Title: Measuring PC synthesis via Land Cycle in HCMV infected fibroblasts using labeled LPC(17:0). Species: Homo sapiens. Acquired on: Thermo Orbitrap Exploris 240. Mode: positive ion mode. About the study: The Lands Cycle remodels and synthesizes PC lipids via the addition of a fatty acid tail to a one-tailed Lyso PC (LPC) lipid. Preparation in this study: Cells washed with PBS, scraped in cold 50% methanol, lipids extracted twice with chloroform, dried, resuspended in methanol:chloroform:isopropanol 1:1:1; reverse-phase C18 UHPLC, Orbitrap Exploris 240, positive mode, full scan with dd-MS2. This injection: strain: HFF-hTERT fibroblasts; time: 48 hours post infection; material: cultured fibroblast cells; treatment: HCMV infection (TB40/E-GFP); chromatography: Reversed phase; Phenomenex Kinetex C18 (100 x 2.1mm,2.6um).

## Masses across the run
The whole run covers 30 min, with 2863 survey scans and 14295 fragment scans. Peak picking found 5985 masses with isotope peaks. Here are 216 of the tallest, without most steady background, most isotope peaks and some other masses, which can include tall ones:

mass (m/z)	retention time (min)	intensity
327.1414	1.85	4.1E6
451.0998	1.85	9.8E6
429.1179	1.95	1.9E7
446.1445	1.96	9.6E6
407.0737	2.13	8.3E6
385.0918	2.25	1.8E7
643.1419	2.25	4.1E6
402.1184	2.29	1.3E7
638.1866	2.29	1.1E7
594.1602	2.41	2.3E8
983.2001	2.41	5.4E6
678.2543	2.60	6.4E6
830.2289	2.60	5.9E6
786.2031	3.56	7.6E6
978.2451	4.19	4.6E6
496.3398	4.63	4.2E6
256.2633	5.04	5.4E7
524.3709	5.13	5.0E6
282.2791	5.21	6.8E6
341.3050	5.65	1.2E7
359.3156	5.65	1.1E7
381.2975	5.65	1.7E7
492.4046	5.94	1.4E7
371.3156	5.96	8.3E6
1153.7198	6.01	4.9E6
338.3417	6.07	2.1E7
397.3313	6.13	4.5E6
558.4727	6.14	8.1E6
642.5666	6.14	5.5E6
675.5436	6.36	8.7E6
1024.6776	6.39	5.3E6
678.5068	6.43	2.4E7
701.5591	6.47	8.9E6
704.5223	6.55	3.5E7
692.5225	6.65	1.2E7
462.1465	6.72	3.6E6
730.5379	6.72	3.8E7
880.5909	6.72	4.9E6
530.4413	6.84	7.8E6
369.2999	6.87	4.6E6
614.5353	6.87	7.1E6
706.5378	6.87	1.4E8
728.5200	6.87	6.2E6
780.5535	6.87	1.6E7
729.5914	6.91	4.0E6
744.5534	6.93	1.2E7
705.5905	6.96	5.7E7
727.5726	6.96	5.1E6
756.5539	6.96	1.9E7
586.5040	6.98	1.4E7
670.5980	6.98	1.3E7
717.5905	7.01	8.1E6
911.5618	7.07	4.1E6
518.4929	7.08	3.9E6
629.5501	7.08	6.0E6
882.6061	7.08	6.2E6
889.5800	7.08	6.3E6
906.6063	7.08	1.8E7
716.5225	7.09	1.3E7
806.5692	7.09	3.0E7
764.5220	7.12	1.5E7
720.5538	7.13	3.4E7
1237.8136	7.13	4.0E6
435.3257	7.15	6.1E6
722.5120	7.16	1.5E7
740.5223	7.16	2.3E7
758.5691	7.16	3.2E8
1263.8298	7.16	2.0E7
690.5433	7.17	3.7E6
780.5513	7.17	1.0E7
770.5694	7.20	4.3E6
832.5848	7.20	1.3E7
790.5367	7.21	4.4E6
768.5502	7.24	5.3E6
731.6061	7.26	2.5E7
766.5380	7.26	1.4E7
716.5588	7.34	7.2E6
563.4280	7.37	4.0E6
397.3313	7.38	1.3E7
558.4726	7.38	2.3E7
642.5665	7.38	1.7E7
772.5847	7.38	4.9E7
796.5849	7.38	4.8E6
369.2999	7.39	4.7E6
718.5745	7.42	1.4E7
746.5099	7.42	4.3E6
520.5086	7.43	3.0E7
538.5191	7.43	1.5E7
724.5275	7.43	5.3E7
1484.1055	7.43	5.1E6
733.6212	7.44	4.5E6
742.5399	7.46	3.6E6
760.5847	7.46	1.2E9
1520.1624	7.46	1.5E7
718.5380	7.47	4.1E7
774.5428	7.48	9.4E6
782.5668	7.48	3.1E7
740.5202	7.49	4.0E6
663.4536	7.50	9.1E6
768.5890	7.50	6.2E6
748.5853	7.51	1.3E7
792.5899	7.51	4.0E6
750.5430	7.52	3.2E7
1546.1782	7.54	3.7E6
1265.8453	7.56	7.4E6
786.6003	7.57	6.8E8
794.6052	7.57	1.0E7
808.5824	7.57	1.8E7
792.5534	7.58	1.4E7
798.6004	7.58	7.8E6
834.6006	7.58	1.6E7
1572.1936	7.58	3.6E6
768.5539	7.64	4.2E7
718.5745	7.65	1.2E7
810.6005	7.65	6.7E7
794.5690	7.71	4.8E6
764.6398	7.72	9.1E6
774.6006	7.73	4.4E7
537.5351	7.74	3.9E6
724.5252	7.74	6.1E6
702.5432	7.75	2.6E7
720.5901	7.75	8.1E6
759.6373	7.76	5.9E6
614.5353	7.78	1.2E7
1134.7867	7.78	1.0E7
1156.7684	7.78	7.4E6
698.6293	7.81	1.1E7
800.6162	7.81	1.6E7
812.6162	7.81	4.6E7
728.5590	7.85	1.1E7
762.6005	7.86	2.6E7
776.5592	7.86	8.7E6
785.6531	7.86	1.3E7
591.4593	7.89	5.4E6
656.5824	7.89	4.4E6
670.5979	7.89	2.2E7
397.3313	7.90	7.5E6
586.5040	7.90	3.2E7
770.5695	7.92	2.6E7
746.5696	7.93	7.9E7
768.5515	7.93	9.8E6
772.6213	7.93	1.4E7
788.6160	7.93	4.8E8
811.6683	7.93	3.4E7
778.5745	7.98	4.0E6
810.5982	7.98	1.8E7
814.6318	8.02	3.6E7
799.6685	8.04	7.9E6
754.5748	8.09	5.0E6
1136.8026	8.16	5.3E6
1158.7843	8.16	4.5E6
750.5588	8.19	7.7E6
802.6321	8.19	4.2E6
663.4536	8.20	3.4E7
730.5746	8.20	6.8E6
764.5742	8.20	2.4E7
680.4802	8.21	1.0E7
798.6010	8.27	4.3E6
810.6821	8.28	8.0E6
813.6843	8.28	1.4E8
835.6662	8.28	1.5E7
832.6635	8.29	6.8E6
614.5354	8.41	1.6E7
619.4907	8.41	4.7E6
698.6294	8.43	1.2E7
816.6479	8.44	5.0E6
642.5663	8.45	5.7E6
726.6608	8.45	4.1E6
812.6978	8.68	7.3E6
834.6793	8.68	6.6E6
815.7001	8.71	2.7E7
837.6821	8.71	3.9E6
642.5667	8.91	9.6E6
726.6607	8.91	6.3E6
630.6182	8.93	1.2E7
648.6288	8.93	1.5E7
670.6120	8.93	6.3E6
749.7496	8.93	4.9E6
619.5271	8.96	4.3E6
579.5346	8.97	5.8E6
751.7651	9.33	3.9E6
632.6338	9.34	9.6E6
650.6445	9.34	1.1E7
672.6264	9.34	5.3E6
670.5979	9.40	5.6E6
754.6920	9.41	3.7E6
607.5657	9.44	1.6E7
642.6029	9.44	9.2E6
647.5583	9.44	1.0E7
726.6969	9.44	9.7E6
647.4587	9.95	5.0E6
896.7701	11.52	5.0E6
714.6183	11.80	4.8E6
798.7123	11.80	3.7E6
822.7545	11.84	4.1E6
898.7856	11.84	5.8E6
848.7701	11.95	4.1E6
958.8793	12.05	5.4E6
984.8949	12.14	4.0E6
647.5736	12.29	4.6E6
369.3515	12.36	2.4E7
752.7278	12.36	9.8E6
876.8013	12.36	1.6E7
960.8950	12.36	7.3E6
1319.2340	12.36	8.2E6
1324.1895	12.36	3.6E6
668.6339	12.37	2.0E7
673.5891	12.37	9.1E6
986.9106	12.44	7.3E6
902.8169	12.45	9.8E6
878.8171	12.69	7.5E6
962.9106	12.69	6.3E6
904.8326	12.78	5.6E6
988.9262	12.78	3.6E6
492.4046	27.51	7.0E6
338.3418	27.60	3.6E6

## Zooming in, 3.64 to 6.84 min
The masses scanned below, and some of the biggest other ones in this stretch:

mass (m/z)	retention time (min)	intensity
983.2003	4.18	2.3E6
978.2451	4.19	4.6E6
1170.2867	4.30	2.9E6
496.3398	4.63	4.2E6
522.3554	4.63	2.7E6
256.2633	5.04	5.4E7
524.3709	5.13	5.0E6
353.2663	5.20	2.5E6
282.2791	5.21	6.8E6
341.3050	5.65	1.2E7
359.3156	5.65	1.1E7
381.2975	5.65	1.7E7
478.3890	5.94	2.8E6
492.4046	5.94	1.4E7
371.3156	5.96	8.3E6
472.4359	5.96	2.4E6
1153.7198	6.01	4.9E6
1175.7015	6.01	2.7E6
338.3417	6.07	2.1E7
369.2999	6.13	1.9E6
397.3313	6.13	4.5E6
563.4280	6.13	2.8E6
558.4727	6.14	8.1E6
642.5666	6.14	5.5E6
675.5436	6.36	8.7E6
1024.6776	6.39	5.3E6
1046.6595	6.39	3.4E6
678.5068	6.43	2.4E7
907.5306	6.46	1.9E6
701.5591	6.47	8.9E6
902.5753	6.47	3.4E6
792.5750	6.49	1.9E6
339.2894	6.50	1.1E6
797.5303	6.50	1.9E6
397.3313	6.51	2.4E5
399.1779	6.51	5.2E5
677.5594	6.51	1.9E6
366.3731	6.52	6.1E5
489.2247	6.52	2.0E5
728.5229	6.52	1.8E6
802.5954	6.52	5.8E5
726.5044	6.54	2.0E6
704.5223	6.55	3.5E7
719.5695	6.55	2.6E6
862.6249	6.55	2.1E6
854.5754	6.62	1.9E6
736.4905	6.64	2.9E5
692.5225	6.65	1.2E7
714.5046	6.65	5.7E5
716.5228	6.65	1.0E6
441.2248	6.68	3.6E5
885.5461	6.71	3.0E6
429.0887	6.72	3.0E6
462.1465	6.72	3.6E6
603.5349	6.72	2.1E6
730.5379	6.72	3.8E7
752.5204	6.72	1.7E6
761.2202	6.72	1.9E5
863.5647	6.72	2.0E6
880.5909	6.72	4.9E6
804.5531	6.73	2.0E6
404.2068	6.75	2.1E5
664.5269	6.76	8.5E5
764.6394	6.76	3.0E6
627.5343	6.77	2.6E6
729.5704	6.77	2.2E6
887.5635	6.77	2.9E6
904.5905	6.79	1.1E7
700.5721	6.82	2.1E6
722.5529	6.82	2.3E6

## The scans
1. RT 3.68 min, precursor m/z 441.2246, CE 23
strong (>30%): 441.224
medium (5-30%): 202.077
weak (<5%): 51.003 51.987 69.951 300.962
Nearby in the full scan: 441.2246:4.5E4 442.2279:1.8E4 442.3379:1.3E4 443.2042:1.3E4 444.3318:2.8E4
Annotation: Ranked ion formulas (unconfirmed): C19H38O9P+ 0.09.

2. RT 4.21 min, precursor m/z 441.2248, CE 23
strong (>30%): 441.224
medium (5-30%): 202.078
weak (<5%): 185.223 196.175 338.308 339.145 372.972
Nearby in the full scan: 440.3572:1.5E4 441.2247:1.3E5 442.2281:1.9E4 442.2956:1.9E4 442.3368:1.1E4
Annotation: Best ion formula, uncertain: C24H34NaO6+. Another ion of the same compound would help confirm this.

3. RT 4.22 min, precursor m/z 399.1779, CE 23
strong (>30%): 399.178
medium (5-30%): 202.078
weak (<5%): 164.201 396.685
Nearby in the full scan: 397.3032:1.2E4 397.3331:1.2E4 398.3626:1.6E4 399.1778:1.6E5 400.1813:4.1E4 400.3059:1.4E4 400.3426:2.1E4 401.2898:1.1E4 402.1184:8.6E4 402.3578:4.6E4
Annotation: Best ion formula, uncertain: C21H28NaO6+. A better scan would help confirm this. (p = 0.81).
Peak assignments:
399.178 C21H28NaO6+ (precursor)
202.078 C16H10+•

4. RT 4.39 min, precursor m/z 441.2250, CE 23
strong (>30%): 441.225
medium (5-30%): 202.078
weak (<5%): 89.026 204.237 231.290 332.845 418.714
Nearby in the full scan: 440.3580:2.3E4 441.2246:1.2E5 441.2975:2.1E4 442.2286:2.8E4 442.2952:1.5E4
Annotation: Best ion formula, uncertain: C24H34NaO6+. Another ion of the same compound would help confirm this. (p = 0.69).
Peak assignments:
441.225 C24H34NaO6+ (precursor)
202.078 C16H10+•

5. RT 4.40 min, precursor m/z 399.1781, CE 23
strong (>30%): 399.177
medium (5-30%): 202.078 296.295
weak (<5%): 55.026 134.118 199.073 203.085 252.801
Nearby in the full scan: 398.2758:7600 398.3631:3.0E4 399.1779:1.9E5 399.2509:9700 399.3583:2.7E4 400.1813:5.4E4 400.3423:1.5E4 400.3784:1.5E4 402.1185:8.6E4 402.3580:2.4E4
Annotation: Best ion formula, uncertain: C21H28NaO6+. A better scan would help confirm this.

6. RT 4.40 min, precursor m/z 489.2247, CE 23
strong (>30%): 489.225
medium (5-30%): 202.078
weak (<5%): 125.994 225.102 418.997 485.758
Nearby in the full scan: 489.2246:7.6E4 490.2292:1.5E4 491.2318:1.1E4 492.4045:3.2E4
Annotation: Unassigned.

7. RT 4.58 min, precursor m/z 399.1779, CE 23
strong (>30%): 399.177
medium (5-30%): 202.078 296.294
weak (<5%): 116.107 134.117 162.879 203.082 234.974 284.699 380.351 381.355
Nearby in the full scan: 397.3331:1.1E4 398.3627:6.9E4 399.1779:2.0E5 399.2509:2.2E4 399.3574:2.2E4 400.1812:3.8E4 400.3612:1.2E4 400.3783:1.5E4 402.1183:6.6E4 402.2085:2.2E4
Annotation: Best ion formula, uncertain: C21H28NaO6+. Another ion of the same compound would help confirm this.

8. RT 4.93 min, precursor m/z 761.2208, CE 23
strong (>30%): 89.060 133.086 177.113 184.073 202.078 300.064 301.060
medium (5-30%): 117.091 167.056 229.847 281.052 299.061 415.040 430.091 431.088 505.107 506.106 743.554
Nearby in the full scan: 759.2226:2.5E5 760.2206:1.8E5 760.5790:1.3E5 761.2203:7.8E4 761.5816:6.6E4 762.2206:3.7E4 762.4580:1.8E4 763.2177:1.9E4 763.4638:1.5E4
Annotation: No annotation. The spectrum may be mixed.

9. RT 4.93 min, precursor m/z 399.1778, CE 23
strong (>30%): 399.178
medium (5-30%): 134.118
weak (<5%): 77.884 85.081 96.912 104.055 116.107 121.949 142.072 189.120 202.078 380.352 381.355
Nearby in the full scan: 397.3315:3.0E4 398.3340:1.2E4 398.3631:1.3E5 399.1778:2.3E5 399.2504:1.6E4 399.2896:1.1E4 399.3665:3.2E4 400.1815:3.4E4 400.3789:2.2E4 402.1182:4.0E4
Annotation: No annotation.

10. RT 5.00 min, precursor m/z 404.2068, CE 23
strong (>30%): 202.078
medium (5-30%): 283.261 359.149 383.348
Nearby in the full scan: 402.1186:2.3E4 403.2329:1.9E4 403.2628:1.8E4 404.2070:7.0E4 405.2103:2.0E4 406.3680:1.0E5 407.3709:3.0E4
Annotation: Best ion formula, uncertain: C22H30NO6+. (p = 0.60).
Peak assignments:
359.149 C20H23O6+ (C2H7N lost)
202.078 C16H10+•
Chance of each structure for C22H26O6 [M+NH4]+:
Tofogliflozin, CCc1ccc(Cc2ccc3c(c2)C2(OC3)OC(CO)C(O)C(O)C2O)cc1: 14%
other: 86%

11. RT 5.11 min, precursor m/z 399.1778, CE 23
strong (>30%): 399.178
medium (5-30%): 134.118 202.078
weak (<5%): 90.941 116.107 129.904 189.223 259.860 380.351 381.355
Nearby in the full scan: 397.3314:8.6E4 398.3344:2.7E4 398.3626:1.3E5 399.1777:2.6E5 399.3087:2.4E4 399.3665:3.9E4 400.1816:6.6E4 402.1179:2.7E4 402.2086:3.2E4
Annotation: Not annotated.

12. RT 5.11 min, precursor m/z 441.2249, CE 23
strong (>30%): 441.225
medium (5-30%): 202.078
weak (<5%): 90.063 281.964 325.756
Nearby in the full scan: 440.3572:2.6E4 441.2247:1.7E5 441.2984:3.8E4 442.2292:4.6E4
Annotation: Best ion formula, uncertain: C24H34NaO6+. Another ion of the same compound would help confirm this. (p = 0.73).
Peak assignments:
441.225 C24H34NaO6+ (precursor)
202.078 C16H10+•

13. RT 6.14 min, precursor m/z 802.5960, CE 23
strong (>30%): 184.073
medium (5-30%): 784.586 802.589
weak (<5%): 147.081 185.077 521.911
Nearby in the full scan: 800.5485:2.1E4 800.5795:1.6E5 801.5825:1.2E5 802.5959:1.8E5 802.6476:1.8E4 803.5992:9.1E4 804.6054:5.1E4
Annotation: Likely the lipid PC 36:2;O (C44H84NO9P, [M+H]+). (p = 0.89).
Peak assignments:
802.589 C44H85NO9P+ (precursor)
784.586 C44H83NO8P+ (H2O lost)
184.073 C5H15NO4P+

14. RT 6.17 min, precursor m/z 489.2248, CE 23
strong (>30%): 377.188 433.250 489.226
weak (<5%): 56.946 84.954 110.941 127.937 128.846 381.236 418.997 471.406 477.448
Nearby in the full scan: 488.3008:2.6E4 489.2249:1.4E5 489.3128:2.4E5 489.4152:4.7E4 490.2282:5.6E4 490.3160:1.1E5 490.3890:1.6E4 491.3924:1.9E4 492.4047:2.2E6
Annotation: Not annotated. The spectrum may be mixed.

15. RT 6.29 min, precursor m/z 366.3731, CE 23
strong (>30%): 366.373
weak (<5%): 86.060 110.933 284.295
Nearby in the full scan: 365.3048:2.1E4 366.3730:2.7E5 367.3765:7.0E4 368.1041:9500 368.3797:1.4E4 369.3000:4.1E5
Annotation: Composition C24H48NO+; not identified further. (p = 0.97).
Peak assignments:
366.373 C24H48NO+ (precursor)
284.295 C18H38NO+ (C6H10 lost)
86.060 C4H8NO+
Chance of each structure for C24H47NO [M+H]+:
N-cyclohexyloctadecanamide, CCCCCCCCCCCCCCCCCC(=O)NC1CCCCC1: 10%
other: 90%

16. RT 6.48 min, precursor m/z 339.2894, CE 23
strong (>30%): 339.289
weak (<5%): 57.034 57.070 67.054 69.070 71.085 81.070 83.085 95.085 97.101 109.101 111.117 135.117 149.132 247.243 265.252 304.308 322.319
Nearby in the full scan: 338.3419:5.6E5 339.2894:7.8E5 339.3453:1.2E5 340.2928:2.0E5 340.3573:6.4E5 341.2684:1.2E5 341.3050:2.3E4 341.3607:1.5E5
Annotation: [M+H-H2O]+ of MG 18:1, C21H40O4. (p = 0.93).
Peak assignments:
339.289 C21H39O3+ (precursor)
265.252 C18H33O+ (C3H6O2 lost)
149.132 C11H17+ (C10H22O3 lost)
135.117 C10H15+
111.117 C8H15+
109.101 C8H13+
97.101 C7H13+
95.085 C7H11+
83.085 C6H11+
81.070 C6H9+
71.085 C5H11+
69.070 C5H9+
67.054 C5H7+
57.070 C4H9+
57.034 C3H5O+

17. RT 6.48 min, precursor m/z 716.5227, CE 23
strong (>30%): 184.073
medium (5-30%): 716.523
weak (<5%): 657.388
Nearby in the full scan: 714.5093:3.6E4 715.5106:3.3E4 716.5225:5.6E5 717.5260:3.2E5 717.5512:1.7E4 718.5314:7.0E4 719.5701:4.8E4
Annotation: Likely formula C39H74NO8P ([M+H]+, ion C39H75NO8P+). (p = 0.96). Likely class: Glycerophospholipids.
Peak assignments:
716.523 C39H75NO8P+ (precursor)
184.073 C5H15NO4P+

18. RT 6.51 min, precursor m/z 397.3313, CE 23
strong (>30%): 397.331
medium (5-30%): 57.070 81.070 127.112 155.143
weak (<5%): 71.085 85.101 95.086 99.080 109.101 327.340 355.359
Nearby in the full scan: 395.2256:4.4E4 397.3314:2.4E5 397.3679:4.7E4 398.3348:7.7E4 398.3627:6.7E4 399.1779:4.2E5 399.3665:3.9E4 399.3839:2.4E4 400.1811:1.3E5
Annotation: Composition C24H45O4+; not identified further. (p = 0.99). Likely class: Fatty Acyls.
Peak assignments:
397.331 C24H45O4+ (precursor)
155.143 C10H19O+
127.112 C8H15O+
109.101 C8H13+
99.080 C6H11O+
95.086 C7H11+
85.101 C6H13+
81.070 C6H9+
71.085 C5H11+
57.070 C4H9+

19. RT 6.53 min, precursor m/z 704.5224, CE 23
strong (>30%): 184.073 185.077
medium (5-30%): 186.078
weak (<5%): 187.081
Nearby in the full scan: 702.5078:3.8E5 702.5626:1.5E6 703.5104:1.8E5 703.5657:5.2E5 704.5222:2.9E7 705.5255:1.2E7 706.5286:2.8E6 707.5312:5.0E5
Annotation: PC 30:1, C38H74NO8P, [M+H]+; phosphatidylcholine by its class-specific fragments. Only the total of carbons and double bonds is known.
Peak assignments:
184.073 C5H15NO4P+

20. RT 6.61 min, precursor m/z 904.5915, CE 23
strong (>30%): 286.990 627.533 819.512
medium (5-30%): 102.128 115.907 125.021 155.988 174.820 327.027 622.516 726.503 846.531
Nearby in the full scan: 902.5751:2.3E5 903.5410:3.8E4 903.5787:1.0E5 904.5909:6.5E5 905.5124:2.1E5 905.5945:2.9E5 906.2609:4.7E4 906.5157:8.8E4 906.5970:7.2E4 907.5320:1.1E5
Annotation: Composition C47H87NO13P+; not identified further. (p = 0.92). Likely class: Glycerophospholipids.
Peak assignments:
627.533 C41H71O4+
622.516 C34H73NO6P+
327.027 C13H12O8P+
286.990 C9H5NO10+•

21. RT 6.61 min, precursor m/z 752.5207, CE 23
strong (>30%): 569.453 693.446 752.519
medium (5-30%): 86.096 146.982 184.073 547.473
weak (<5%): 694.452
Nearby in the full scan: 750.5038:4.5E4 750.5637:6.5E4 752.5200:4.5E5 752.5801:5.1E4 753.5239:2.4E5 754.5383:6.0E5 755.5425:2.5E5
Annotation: Composition C40H76NNaO8P+; not identified further. (p = 0.98). Likely class: Glycerophospholipids.
Peak assignments:
752.519 C40H76NNaO8P+ (precursor)
693.446 C37H67NaO8P+ (C3H9N lost)
547.473 C35H63O4+
146.982 C2H5NaO4P+
86.096 C5H12N+

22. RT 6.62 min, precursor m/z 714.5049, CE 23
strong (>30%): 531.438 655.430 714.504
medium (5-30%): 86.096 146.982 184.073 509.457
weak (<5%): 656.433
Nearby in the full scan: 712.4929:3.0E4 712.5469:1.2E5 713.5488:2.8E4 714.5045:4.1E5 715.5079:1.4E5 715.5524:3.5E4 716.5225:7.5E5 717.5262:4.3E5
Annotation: Likely formula C37H74NO8P ([M+Na]+, ion C37H74NNaO8P+). (p = 0.97). Likely class: Glycerophospholipids.
Peak assignments:
714.504 C37H74NNaO8P+ (precursor)
655.430 C34H65NaO8P+ (C3H9N lost)
531.438 C32H60NaO4+ (C5H14NO4P lost)
509.457 C32H61O4+
146.982 C2H5NaO4P+
86.096 C5H12N+

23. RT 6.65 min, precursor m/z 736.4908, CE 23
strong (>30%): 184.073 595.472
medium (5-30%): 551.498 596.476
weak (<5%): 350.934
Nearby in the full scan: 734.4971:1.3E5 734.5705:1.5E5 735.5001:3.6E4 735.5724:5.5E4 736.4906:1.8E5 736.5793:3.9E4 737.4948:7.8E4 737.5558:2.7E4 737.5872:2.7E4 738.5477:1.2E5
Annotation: Composition C41H71NO8P+; not identified further. (p = 0.99).
Peak assignments:
595.472 C39H63O4+ (C2H8NO4P lost)
184.073 C5H15NO4P+

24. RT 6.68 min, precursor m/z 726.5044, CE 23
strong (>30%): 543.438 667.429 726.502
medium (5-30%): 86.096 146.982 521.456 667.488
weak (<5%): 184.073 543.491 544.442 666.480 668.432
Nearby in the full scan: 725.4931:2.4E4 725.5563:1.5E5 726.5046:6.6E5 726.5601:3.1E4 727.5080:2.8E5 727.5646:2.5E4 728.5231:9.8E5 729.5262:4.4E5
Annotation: Comes out with scan 19, and the two masses fit one molecule, C38H74NO8P, as [M+H]+ there and [M+Na]+ here. That would make the ion C38H74NNaO8P+.
Peak assignments:
726.502 C38H74NNaO8P+ (precursor)
667.429 C35H65NaO8P+ (C3H9N lost)
543.438 C33H60NaO4+ (C5H14NO4P lost)
521.456 C33H61O4+
146.982 C2H5NaO4P+
86.096 C5H12N+

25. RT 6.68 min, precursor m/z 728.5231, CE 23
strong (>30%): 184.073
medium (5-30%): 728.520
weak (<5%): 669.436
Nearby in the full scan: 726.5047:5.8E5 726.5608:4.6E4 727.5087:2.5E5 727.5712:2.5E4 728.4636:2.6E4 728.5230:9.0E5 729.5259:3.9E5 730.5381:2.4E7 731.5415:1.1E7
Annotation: [M+H]+ of PC 32:3, C40H74NO8P. (p = 0.97).
Peak assignments:
728.520 C40H75NO8P+ (precursor)
184.073 C5H15NO4P+

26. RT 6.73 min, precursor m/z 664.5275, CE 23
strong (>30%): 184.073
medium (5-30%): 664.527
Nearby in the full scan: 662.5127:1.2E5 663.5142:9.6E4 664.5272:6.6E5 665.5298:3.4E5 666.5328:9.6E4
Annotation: [M+H]+ of PC O-28:0, C36H74NO7P. (p = 0.96).
Peak assignments:
664.527 C36H75NO7P+ (precursor)
184.073 C5H15NO4P+

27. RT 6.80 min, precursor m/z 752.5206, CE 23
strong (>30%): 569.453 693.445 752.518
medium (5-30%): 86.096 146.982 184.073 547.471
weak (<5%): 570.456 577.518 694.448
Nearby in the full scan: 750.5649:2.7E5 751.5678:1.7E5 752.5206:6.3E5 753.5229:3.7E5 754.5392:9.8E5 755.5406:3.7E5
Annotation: Likely formula C40H76NO8P ([M+Na]+, ion C40H76NNaO8P+). (p = 0.97).
Peak assignments:
752.518 C40H76NNaO8P+ (precursor)
693.445 C37H67NaO8P+ (C3H9N lost)
146.982 C2H5NaO4P+
86.096 C5H12N+

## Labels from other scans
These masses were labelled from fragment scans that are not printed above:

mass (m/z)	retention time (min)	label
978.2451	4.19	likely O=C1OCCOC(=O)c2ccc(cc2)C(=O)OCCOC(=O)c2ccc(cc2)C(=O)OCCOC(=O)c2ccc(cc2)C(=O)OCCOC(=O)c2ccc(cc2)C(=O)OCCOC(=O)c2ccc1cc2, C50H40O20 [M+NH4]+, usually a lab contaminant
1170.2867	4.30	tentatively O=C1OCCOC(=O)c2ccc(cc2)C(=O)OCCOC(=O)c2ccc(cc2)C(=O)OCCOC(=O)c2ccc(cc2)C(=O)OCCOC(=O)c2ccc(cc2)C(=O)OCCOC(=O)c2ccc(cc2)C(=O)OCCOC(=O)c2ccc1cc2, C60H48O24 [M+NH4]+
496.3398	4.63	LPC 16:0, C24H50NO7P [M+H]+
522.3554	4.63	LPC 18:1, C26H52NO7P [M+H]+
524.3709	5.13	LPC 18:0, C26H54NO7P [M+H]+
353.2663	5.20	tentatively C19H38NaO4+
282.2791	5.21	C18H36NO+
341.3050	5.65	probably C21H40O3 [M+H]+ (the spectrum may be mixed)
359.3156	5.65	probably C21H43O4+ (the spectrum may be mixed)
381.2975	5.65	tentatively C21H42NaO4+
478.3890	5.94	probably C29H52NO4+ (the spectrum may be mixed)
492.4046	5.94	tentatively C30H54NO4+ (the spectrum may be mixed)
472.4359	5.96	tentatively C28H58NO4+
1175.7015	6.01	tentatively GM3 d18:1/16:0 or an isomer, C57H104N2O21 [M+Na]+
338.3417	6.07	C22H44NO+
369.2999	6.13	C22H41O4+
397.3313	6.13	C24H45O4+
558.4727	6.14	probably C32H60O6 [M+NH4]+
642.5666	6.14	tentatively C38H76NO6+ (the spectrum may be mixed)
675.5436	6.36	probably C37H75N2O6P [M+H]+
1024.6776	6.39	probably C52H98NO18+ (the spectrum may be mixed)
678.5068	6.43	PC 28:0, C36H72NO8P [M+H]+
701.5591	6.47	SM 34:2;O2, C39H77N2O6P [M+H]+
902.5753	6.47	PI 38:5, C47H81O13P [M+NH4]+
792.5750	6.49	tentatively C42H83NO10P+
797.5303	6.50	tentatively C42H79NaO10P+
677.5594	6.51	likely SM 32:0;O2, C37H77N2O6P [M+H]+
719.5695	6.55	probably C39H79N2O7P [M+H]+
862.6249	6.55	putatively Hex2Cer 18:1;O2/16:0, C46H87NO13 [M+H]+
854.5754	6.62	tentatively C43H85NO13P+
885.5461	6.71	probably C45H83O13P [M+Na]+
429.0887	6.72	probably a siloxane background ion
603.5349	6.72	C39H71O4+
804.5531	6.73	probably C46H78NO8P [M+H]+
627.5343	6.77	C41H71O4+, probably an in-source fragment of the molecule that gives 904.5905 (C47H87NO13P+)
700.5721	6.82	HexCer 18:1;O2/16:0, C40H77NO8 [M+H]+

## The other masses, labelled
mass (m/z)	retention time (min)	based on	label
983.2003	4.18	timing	probably [M+Na]+ of the molecule that gives 978.2451 (C50H40O20), usually a lab contaminant
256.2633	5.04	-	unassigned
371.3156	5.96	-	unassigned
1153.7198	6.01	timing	probably [M+H]+ of the molecule that gives 1175.7015 (tentatively GM3 d18:1/16:0 or an isomer)
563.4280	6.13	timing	probably [M+Na]+ of the molecule that gives 558.4727 (C32H60O6)
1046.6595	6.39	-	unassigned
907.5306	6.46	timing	probably [M+Na]+ of the molecule that gives 902.5753 (PI 38:5)
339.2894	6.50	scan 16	MG 18:1, C21H40O4 [M+H-H2O]+
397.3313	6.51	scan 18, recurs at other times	C24H45O4+ (perhaps background, or a peak's tail)
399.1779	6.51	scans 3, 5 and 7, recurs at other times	tentatively C21H28NaO6+ (perhaps background, or a peak's tail)
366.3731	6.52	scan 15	C24H48NO+
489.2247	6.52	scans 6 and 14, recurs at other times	unassigned (perhaps background, or a peak's tail)
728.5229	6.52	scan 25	PC 32:3, C40H74NO8P [M+H]+
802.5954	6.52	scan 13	likely PC 36:2;O, C44H84NO9P [M+H]+
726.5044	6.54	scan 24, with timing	probably [M+Na]+ of the molecule that gives 704.5223 (PC 30:1)
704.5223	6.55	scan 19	PC 30:1, C38H74NO8P [M+H]+
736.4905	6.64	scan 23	C41H71NO8P+
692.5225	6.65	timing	probably [M+H]+ of the molecule that gives 714.5046 (C37H74NO8P)
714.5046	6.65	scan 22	probably C37H74NO8P [M+Na]+
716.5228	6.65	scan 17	probably C39H74NO8P [M+H]+
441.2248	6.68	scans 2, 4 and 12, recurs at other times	tentatively C24H34NaO6+ (perhaps background, or a peak's tail)
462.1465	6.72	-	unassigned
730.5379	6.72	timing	probably [M+H]+ of the molecule that gives 752.5204 (C40H76NO8P)
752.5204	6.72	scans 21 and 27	probably C40H76NO8P [M+Na]+
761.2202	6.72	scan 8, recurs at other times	unassigned (perhaps background, or a peak's tail)
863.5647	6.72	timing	probably [M+H]+ of the molecule that gives 885.5461 (C45H83O13P)
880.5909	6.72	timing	probably [M+NH4]+ of the molecule that gives 885.5461 (C45H83O13P)
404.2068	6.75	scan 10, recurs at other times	tentatively C22H30NO6+ (perhaps background, or a peak's tail)
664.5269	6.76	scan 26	PC O-28:0, C36H74NO7P [M+H]+
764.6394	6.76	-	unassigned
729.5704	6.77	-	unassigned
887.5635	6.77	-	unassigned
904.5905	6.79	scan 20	C47H87NO13P+
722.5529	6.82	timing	probably [M+Na]+ of the molecule that gives 700.5721 (HexCer 18:1;O2/16:0)

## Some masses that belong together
- At 4.19 min, 2 masses probably come from one molecule, likely O=C1OCCOC(=O)c2ccc(cc2)C(=O)OCCOC(=O)c2ccc(cc2)C(=O)OCCOC(=O)c2ccc(cc2)C(=O)OCCOC(=O)c2ccc(cc2)C(=O)OCCOC(=O)c2ccc1cc2 (C50H40O20), usually a lab contaminant: 978.2451 [M+NH4]+ and 983.2003 [M+Na]+.
- At 6.01 min, 2 masses probably come from one molecule, tentatively GM3 d18:1/16:0 or an isomer (C57H104N2O21): 1175.7015 [M+Na]+ and 1153.7198 [M+H]+.
- At 6.14 min, 2 masses probably come from one molecule, C32H60O6: 558.4727 [M+NH4]+ and 563.4280 [M+Na]+.
- At 6.47 min, 2 masses probably come from one molecule, PI 38:5 (C47H81O13P): 902.5753 [M+NH4]+ and 907.5306 [M+Na]+.
- At 6.55 min, 2 masses probably come from one molecule, PC 30:1 (C38H74NO8P): 704.5223 [M+H]+ and 726.5044 [M+Na]+.
- At 6.65 min, 2 masses probably come from one molecule, C37H74NO8P: 714.5046 [M+Na]+ and 692.5225 [M+H]+.
- At 6.71 min, 3 masses probably come from one molecule, C45H83O13P: 885.5461 [M+Na]+, 863.5647 [M+H]+ and 880.5909 [M+NH4]+.
- At 6.72 min, 2 masses probably come from one molecule, C40H76NO8P: 752.5204 [M+Na]+ and 730.5379 [M+H]+.
- At 6.82 min, 2 masses probably come from one molecule, HexCer 18:1;O2/16:0 (C40H77NO8): 700.5721 [M+H]+ and 722.5529 [M+Na]+.